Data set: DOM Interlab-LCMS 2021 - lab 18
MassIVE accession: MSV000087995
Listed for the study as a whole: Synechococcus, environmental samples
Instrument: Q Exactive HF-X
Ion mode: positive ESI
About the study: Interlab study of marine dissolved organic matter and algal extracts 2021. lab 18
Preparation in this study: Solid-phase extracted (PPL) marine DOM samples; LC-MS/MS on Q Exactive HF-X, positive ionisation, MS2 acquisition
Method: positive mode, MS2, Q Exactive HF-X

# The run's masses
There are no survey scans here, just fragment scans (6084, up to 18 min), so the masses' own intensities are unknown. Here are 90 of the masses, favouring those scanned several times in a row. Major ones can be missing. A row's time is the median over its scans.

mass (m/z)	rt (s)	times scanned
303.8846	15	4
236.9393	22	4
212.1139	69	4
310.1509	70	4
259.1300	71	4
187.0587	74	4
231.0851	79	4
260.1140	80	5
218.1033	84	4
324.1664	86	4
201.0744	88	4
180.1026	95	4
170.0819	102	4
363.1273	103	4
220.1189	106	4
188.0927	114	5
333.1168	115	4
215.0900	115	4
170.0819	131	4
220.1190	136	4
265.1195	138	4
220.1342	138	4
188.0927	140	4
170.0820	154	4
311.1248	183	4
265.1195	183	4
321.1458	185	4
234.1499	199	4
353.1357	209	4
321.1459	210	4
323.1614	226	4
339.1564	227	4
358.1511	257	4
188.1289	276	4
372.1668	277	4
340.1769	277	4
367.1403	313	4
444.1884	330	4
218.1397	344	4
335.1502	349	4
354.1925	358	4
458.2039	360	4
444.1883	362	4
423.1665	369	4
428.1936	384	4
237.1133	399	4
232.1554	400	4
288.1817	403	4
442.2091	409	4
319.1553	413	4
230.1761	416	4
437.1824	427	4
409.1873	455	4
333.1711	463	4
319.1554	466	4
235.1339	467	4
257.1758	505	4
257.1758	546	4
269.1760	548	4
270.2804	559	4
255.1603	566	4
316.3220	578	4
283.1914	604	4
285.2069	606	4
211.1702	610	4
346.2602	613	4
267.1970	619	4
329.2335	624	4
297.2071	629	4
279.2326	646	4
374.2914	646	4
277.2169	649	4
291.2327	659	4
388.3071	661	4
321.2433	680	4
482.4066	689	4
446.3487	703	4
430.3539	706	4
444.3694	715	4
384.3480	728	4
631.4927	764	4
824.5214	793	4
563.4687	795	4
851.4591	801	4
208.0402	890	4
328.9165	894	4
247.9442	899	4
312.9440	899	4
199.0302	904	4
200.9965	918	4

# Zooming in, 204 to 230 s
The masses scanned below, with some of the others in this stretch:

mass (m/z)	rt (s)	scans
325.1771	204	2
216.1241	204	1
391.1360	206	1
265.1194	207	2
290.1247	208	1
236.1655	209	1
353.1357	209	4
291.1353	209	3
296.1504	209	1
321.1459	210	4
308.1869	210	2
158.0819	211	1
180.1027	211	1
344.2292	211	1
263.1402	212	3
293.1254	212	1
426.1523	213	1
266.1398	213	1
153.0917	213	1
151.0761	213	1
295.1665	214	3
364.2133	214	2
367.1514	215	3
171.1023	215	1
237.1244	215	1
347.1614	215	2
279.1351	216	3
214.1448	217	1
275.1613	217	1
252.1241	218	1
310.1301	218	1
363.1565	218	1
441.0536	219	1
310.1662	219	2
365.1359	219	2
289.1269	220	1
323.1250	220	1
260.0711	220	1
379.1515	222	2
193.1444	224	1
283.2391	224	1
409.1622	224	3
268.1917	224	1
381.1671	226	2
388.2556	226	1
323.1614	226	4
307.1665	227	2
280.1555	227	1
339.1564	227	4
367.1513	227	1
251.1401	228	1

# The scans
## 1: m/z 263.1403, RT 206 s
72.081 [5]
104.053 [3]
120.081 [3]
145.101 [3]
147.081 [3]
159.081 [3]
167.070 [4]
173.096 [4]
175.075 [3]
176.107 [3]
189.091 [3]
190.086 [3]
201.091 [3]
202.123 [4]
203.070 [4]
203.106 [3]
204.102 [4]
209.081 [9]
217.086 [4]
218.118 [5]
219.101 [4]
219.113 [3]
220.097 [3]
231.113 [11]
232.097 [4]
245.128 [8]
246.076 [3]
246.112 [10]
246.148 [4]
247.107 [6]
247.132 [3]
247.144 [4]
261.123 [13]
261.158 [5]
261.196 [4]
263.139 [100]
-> Best ion formula, uncertain: C14H19N2O3+.
Peaks: 263.139 C14H19N2O3+ (precursor); 247.107 C13H15N2O3+ loss of CH4; 246.112 C14H16NO3+ loss of NH3; 245.128 C14H17N2O2+ loss of H2O; 232.097 C13H14NO3+ loss of CH5N; 231.113 C13H15N2O2+ loss of CH4O; 220.097 C12H14NO3+ loss of C2H5N; 219.113 C12H15N2O2+ loss of C2H4O; 219.101 C13H15O3+ loss of CH4N2; 218.118 C13H16NO2+ loss of CH3NO; 217.086 C13H13O3+ loss of CH6N2; 204.102 C12H14NO2+ loss of C2H5NO; 203.070 C12H11O3+ loss of C2H8N2; 202.123 C13H16NO+ loss of CH3NO2; 201.091 C13H13O2+ loss of CH6N2O; 190.086 C11H12NO2+ loss of C3H7NO; 189.091 C12H13O2+ loss of C2H6N2O; 176.107 C11H14NO+ loss of C3H5NO2; 175.075 C11H11O2+ loss of C3H8N2O; 173.096 C12H13O+ loss of C2H6N2O2; 167.070 C9H11O3+ loss of C5H8N2; 159.081 C11H11O+; 147.081 C10H11O+; 145.101 C11H13+; 120.081 C8H10N+; 72.081 C4H10N+

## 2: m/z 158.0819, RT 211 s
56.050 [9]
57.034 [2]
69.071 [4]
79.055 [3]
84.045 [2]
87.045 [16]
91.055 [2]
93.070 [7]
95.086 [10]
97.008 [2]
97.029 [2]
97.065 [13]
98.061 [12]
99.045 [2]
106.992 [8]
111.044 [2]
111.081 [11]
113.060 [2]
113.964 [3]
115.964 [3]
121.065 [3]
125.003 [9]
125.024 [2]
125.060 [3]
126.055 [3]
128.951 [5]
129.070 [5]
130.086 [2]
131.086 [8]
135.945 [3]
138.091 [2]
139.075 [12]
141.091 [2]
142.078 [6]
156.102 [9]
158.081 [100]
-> C7H12NO3+; most likely C7H11NO3 as [M+H]+. No structure assigned.

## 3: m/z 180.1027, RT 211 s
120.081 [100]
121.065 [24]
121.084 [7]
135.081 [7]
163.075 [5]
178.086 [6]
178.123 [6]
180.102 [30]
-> The ion is C10H14NO2+.
Peaks: 180.102 C10H14NO2+ (precursor); 163.075 C10H11O2+ loss of NH3; 135.081 C9H11O+ loss of CH3NO; 121.065 C8H9O+ loss of C2H5NO; 120.081 C8H10N+ loss of C2H4O2

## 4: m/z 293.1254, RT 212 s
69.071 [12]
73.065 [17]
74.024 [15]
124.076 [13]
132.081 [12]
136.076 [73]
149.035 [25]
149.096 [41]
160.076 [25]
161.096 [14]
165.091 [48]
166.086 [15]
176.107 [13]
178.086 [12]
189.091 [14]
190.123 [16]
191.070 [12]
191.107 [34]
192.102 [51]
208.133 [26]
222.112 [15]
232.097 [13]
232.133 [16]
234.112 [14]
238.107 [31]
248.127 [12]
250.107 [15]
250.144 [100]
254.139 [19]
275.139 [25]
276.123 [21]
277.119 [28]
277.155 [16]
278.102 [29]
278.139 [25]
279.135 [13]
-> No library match. No confident formula. Low-mass fragments fit 132.081 C9H10N+, 74.024 C2H4NO2+, 73.065 C4H9O+, 69.071 C5H9+.

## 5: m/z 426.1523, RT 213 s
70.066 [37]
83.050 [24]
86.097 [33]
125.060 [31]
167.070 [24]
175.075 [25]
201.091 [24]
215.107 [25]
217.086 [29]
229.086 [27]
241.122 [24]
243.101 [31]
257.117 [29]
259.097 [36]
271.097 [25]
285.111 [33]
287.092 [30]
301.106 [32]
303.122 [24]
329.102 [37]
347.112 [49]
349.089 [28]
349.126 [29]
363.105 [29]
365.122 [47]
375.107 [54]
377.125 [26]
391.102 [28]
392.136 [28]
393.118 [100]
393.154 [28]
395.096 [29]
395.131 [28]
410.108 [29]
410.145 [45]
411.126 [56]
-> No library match. No confident formula. Low-mass fragments fit 86.097 C5H12N+, 83.050 C5H7O+, 70.066 C4H8N+. Often a marker: 86.097 (leucine or isoleucine immonium), 70.066 (proline immonium); isomers are possible.

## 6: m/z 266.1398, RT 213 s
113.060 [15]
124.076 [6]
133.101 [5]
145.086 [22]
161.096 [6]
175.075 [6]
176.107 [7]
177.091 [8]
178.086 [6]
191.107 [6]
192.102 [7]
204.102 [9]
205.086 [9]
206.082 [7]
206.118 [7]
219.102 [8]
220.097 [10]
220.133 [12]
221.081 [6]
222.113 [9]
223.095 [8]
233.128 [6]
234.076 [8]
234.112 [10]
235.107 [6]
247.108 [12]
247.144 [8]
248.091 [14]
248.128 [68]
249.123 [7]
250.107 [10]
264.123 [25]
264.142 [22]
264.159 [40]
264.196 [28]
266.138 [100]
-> The ion is C14H20NO4+.
Peaks: 266.138 C14H20NO4+ (precursor); 250.107 C13H16NO4+ loss of CH4; 248.128 C14H18NO3+ loss of H2O; 234.112 C13H16NO3+ loss of CH4O; 222.113 C12H16NO3+ loss of C2H4O; 221.081 C12H13O4+ loss of C2H7N; 220.133 C13H18NO2+ loss of CH2O2; 220.097 C12H14NO3+ loss of C2H6O; 219.102 C13H15O3+ loss of CH5NO; 206.118 C12H16NO2+ loss of C2H4O2; 206.082 C11H12NO3+ loss of C3H8O; 205.086 C12H13O3+ loss of C2H7NO; 204.102 C12H14NO2+ loss of C2H6O2; 192.102 C11H14NO2+ loss of C3H6O2; 191.107 C12H15O2+ loss of C2H5NO2; 178.086 C10H12NO2+ loss of C4H8O2; 177.091 C11H13O2+ loss of C3H7NO2; 176.107 C11H14NO+ loss of C3H6O3; 175.075 C11H11O2+ loss of C3H9NO2; 161.096 C11H13O+; 145.086 C7H13O3+; 133.101 C10H13+; 124.076 C7H10NO+; 113.060 C6H9O2+

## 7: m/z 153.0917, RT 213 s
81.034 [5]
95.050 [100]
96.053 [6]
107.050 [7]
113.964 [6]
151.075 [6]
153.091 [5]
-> The ion is C9H13O2+.
Peaks: 153.091 C9H13O2+ (precursor); 107.050 C7H7O+ loss of C2H6O; 95.050 C6H7O+ loss of C3H6O; 81.034 C5H5O+ loss of C4H8O

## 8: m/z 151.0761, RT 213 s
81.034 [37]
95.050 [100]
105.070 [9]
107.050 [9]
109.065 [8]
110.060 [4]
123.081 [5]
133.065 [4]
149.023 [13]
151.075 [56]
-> The ion is C9H11O2+.
Peaks: 151.075 C9H11O2+ (precursor); 133.065 C9H9O+ loss of H2O; 123.081 C8H11O+ loss of CO; 109.065 C7H9O+ loss of C2H2O; 107.050 C7H7O+ loss of C2H4O; 105.070 C8H9+ loss of CH2O2; 95.050 C6H7O+ loss of C3H4O; 81.034 C5H5O+ loss of C4H6O

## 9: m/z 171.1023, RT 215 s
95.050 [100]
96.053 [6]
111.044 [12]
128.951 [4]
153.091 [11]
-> C9H15O3+; most likely C9H14O3 as [M+H]+. No structure assigned.
Peaks: 153.091 C9H13O2+ loss of H2O; 111.044 C6H7O2+ loss of C3H8O; 95.050 C6H7O+ loss of C3H8O2
Structure candidates for C9H14O3 [M+H]+, most likely first: 1,2-dihydroxynona-5,7-dien-4-one, CC=CC=CC(=O)CC(O)CO 0.08; 3-hydroxypropyl (2E,4E)-hexa-2,4-dienoate, CC=CC=CC(=O)OCCCO 0.04; none of these 0.88

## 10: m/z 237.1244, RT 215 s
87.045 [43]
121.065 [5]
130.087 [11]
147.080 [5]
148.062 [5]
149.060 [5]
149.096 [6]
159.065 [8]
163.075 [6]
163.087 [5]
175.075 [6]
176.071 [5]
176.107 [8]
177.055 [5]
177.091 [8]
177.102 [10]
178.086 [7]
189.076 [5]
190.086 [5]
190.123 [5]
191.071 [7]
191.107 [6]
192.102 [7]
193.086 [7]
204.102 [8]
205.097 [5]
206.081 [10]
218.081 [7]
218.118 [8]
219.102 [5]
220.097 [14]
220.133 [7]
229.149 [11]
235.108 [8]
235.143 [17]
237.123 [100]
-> Best ion formula, uncertain: C12H17N2O3+.
Peaks: 237.123 C12H17N2O3+ (precursor); 220.097 C12H14NO3+ loss of NH3; 206.081 C11H12NO3+ loss of CH5N; 205.097 C11H13N2O2+ loss of CH4O; 193.086 C11H13O3+ loss of CH4N2; 192.102 C11H14NO2+ loss of CH3NO; 191.071 C11H11O3+ loss of CH6N2; 190.086 C11H12NO2+ loss of CH5NO; 178.086 C10H12NO2+ loss of C2H5NO; 177.102 C10H13N2O+ loss of C2H4O2; 177.091 C11H13O2+ loss of CH4N2O; 177.055 C10H9O3+ loss of C2H8N2; 176.107 C11H14NO+ loss of CH3NO2; 176.071 C10H10NO2+ loss of C2H7NO; 175.075 C11H11O2+ loss of CH6N2O; 163.087 C9H11N2O+ loss of C3H6O2; 163.075 C10H11O2+ loss of C2H6N2O; 149.096 C10H13O+ loss of C2H4N2O2; 149.060 C9H9O2+ loss of C3H8N2O; 147.080 C10H11O+ loss of C2H6N2O2; 130.087 C6H12NO2+; 121.065 C8H9O+; 87.045 C4H7O2+

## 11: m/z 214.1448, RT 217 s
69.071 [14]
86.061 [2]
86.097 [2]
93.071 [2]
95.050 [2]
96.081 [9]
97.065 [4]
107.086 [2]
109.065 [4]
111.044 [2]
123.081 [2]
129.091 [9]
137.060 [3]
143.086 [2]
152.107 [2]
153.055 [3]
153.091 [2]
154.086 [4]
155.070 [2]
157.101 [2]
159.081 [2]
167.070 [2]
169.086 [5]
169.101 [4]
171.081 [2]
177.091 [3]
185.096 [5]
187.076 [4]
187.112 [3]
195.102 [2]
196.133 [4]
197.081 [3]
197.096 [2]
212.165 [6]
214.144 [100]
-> The ion is C11H20NO3+.
Peaks: 214.144 C11H20NO3+ (precursor); 196.133 C11H18NO2+ loss of H2O; 169.086 C9H13O3+ loss of C2H7N; 155.070 C8H11O3+ loss of C3H9N; 154.086 C8H12NO2+ loss of C3H8O; 153.091 C9H13O2+ loss of C2H7NO; 152.107 C9H14NO+ loss of C2H6O2; 143.086 C11H11+; 137.060 C8H9O2+; 129.091 C7H13O2+ loss of C4H7NO; 123.081 C8H11O+ loss of C3H9NO2; 111.044 C6H7O2+; 109.065 C7H9O+; 107.086 C8H11+; 97.065 C6H9O+; 96.081 C6H10N+; 95.050 C6H7O+; 93.071 C7H9+; 86.097 C5H12N+; 86.061 C4H8NO+; 69.071 C5H9+

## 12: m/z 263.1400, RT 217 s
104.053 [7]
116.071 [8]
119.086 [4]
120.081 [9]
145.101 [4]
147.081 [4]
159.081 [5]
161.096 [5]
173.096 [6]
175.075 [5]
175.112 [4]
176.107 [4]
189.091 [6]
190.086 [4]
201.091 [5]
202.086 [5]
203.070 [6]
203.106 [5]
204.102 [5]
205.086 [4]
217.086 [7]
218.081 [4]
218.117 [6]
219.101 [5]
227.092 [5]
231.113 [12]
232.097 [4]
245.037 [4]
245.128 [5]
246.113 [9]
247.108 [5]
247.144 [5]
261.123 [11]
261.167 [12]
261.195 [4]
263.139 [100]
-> Best ion formula, uncertain: C14H19N2O3+.
Peaks: 263.139 C14H19N2O3+ (precursor); 247.108 C13H15N2O3+ loss of CH4; 246.113 C14H16NO3+ loss of NH3; 245.128 C14H17N2O2+ loss of H2O; 232.097 C13H14NO3+ loss of CH5N; 231.113 C13H15N2O2+ loss of CH4O; 219.101 C13H15O3+ loss of CH4N2; 218.117 C13H16NO2+ loss of CH3NO; 217.086 C13H13O3+ loss of CH6N2; 205.086 C12H13O3+ loss of C2H6N2; 204.102 C12H14NO2+ loss of C2H5NO; 203.106 C13H15O2+ loss of CH4N2O; 203.070 C12H11O3+ loss of C2H8N2; 202.086 C12H12NO2+ loss of C2H7NO; 201.091 C13H13O2+ loss of CH6N2O; 190.086 C11H12NO2+ loss of C3H7NO; 189.091 C12H13O2+ loss of C2H6N2O; 176.107 C11H14NO+ loss of C3H5NO2; 175.112 C12H15O+ loss of C2H4N2O2; 175.075 C11H11O2+ loss of C3H8N2O; 173.096 C12H13O+ loss of C2H6N2O2; 161.096 C11H13O+; 159.081 C11H11O+; 147.081 C10H11O+; 145.101 C11H13+; 120.081 C8H10N+; 119.086 C9H11+; 116.071 C5H10NO2+
Structure candidates for C14H15NO3 [M+NH4]+, most likely first: 7-(diethylamino)-2-oxo-2h-chromene-3-carbaldehyde, CCN(CC)c1ccc2cc(C=O)c(=O)oc2c1 0.13; none of these 0.87

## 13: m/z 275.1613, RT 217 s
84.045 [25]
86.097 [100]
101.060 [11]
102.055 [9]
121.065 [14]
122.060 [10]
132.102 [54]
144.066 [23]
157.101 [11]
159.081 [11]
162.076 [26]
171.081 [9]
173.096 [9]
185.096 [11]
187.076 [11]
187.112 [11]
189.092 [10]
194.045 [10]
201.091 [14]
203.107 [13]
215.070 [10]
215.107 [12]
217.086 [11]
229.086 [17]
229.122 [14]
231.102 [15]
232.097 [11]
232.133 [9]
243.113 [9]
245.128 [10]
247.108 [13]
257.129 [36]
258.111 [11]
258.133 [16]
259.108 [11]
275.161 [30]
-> The ion is C12H23N2O5+. Class: Carboxylic acids and derivatives.
Peaks: 275.161 C12H23N2O5+ (precursor); 162.076 C6H12NO4+; 159.081 C11H11O+; 144.066 C6H10NO3+; 132.102 C6H14NO2+; 122.060 C7H8NO+; 121.065 C8H9O+; 102.055 C4H8NO2+; 101.060 C5H9O2+; 86.097 C5H12N+; 84.045 C4H6NO+

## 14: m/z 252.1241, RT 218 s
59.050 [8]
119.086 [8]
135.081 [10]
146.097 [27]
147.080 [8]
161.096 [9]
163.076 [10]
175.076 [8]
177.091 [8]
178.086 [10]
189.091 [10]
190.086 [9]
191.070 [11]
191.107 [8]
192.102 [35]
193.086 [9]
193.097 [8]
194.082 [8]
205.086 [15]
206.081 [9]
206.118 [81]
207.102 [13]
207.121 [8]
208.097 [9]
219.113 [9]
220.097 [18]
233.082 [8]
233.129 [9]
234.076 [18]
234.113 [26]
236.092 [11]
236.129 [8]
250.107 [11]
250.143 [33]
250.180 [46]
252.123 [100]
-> C13H18NO4+; most likely C13H17NO4 as [M+H]+. No structure assigned.
Peaks: 252.123 C13H18NO4+ (precursor); 236.092 C12H14NO4+ loss of CH4; 234.113 C13H16NO3+ loss of H2O; 220.097 C12H14NO3+ loss of CH4O; 208.097 C11H14NO3+ loss of C2H4O; 207.102 C12H15O3+ loss of CH3NO; 206.118 C12H16NO2+ loss of CH2O2; 206.081 C11H12NO3+ loss of C2H6O; 205.086 C12H13O3+ loss of CH5NO; 194.082 C10H12NO3+ loss of C3H6O; 193.086 C11H13O3+ loss of C2H5NO; 192.102 C11H14NO2+ loss of C2H4O2; 191.107 C12H15O2+ loss of CH3NO2; 191.070 C11H11O3+ loss of C2H7NO; 190.086 C11H12NO2+ loss of C2H6O2; 189.091 C12H13O2+ loss of CH5NO2; 178.086 C10H12NO2+ loss of C3H6O2; 177.091 C11H13O2+ loss of C2H5NO2; 175.076 C11H11O2+ loss of C2H7NO2; 163.076 C10H11O2+ loss of C3H7NO2; 161.096 C11H13O+ loss of C2H5NO3; 147.080 C10H11O+; 146.097 C10H12N+; 135.081 C9H11O+; 119.086 C9H11+; 59.050 C3H7O+

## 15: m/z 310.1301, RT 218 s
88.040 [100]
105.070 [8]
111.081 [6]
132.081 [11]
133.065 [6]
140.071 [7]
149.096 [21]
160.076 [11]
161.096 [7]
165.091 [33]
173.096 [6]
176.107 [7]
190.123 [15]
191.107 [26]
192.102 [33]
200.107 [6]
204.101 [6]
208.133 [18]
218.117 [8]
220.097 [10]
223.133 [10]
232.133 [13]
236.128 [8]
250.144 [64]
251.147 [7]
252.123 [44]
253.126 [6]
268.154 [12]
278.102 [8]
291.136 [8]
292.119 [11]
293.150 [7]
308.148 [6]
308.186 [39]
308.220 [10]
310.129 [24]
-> C15H20NO6+; most likely C15H19NO6 as [M+H]+. No structure assigned.
Peaks: 310.129 C15H20NO6+ (precursor); 292.119 C15H18NO5+ loss of H2O; 278.102 C14H16NO5+ loss of CH4O; 252.123 C13H18NO4+ loss of C2H2O2; 236.128 C13H18NO3+ loss of C2H2O3; 232.133 C14H18NO2+ loss of CH2O4; 223.133 C13H19O3+ loss of C2HNO3; 220.097 C12H14NO3+ loss of C3H6O3; 218.117 C13H16NO2+ loss of C2H4O4; 208.133 C12H18NO2+; 200.107 C13H14NO+; 192.102 C11H14NO2+; 191.107 C12H15O2+; 190.123 C12H16NO+; 176.107 C11H14NO+; 173.096 C12H13O+; 165.091 C10H13O2+; 161.096 C11H13O+; 160.076 C10H10NO+; 149.096 C10H13O+; 140.071 C7H10NO2+; 133.065 C9H9O+; 132.081 C9H10N+; 111.081 C7H11O+; 105.070 C8H9+; 88.040 C3H6NO2+

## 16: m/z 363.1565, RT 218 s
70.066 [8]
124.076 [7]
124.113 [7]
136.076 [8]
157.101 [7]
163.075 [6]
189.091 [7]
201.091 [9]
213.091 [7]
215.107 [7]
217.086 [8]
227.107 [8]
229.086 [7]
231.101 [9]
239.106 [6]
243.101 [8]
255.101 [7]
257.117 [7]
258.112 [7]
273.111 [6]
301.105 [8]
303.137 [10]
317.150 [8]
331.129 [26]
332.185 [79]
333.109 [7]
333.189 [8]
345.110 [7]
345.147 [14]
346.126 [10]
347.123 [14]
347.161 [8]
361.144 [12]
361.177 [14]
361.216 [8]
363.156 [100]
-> The ion is C18H23N2O6+. This scan alone may not settle the call.

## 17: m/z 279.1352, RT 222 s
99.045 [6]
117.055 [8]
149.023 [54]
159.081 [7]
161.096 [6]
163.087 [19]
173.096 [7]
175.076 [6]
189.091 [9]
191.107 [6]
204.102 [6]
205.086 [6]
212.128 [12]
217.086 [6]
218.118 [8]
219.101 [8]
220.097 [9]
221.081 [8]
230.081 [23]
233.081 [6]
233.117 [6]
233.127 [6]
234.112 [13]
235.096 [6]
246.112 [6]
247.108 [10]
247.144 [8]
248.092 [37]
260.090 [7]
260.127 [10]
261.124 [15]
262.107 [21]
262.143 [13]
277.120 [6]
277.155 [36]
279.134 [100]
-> The ion is C14H19N2O4+.
Peaks: 279.134 C14H19N2O4+ (precursor); 262.107 C14H16NO4+ loss of NH3; 261.124 C14H17N2O3+ loss of H2O; 248.092 C13H14NO4+ loss of CH5N; 247.108 C13H15N2O3+ loss of CH4O; 235.096 C13H15O4+ loss of CH4N2; 234.112 C13H16NO3+ loss of CH3NO; 233.081 C13H13O4+ loss of CH6N2; 230.081 C13H12NO3+; 221.081 C12H13O4+ loss of C2H6N2; 220.097 C12H14NO3+ loss of C2H5NO; 219.101 C13H15O3+ loss of CH4N2O; 218.118 C13H16NO2+ loss of CH3NO2; 217.086 C13H13O3+ loss of CH6N2O; 212.128 C11H18NO3+ loss of C3HNO; 205.086 C12H13O3+ loss of C2H6N2O; 204.102 C12H14NO2+ loss of C2H5NO2; 191.107 C12H15O2+ loss of C2H4N2O2; 189.091 C12H13O2+ loss of C2H6N2O2; 175.076 C11H11O2+; 173.096 C12H13O+; 163.087 C9H11N2O+; 161.096 C11H13O+; 159.081 C11H11O+; 149.023 C8H5O3+; 117.055 C5H9O3+; 99.045 C5H7O2+

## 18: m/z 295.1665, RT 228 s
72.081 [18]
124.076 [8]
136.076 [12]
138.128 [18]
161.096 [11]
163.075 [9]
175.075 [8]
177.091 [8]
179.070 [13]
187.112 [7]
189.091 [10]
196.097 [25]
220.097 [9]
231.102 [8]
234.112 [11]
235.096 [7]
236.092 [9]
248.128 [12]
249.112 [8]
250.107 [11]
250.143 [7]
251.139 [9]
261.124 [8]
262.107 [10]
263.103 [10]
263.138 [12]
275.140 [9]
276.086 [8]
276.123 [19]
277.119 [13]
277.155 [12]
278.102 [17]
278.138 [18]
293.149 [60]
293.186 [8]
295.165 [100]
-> Best ion formula, uncertain: C15H23N2O4+.
Peaks: 295.165 C15H23N2O4+ (precursor); 278.138 C15H20NO4+ loss of NH3; 277.155 C15H21N2O3+ loss of H2O; 261.124 C14H17N2O3+; 251.139 C13H19N2O3+ loss of C2H4O; 250.143 C14H20NO3+ loss of CH3NO; 250.107 C13H16NO4+ loss of C2H7N; 249.112 C14H17O4+ loss of CH6N2; 248.128 C14H18NO3+ loss of CH5NO; 236.092 C12H14NO4+ loss of C3H9N; 235.096 C13H15O4+ loss of C2H8N2; 234.112 C13H16NO3+ loss of C2H7NO; 231.102 C14H15O3+; 220.097 C12H14NO3+ loss of C3H9NO; 196.097 C10H14NO3+ loss of C5H9NO; 189.091 C12H13O2+; 187.112 C13H15O+; 179.070 C10H11O3+; 177.091 C11H13O2+; 175.075 C11H11O2+; 163.075 C10H11O2+; 161.096 C11H13O+; 138.128 C9H16N+; 136.076 C8H10NO+; 124.076 C7H10NO+; 72.081 C4H10N+

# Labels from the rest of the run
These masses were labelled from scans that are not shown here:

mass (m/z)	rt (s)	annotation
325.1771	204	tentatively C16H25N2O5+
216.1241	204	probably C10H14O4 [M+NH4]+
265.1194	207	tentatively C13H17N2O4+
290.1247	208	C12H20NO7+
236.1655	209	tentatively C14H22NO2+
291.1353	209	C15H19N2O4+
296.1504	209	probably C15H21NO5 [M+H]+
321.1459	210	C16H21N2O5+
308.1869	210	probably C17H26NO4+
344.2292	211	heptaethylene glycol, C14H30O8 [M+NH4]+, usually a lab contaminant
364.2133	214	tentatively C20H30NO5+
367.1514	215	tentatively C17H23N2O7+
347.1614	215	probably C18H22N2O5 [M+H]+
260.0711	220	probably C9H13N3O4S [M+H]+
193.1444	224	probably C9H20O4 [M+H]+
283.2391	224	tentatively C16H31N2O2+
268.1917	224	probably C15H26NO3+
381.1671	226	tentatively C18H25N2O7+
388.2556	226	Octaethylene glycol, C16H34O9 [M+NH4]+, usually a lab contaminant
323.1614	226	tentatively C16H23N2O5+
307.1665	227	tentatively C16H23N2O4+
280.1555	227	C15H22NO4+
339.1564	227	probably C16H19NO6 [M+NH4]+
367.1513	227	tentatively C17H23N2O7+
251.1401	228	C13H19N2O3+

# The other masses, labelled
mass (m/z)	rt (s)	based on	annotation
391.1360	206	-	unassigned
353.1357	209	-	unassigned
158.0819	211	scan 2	probably C7H11NO3 [M+H]+
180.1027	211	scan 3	C10H14NO2+
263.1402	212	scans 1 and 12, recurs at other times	tentatively C14H19N2O3+ (perhaps background, or a peak's tail)
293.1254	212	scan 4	unassigned
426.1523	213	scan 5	unassigned
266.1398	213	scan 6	C14H20NO4+
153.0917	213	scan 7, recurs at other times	C9H13O2+ (perhaps background, or a peak's tail)
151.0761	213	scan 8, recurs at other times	C9H11O2+ (perhaps background, or a peak's tail)
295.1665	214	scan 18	tentatively C15H23N2O4+
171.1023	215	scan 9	probably C9H14O3 [M+H]+
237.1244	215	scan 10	tentatively C12H17N2O3+
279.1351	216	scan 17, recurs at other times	C14H19N2O4+ (perhaps background, or a peak's tail)
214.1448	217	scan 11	C11H20NO3+
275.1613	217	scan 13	C12H23N2O5+
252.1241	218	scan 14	probably C13H17NO4 [M+H]+
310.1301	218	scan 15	probably C15H19NO6 [M+H]+
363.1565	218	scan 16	probably C18H23N2O6+
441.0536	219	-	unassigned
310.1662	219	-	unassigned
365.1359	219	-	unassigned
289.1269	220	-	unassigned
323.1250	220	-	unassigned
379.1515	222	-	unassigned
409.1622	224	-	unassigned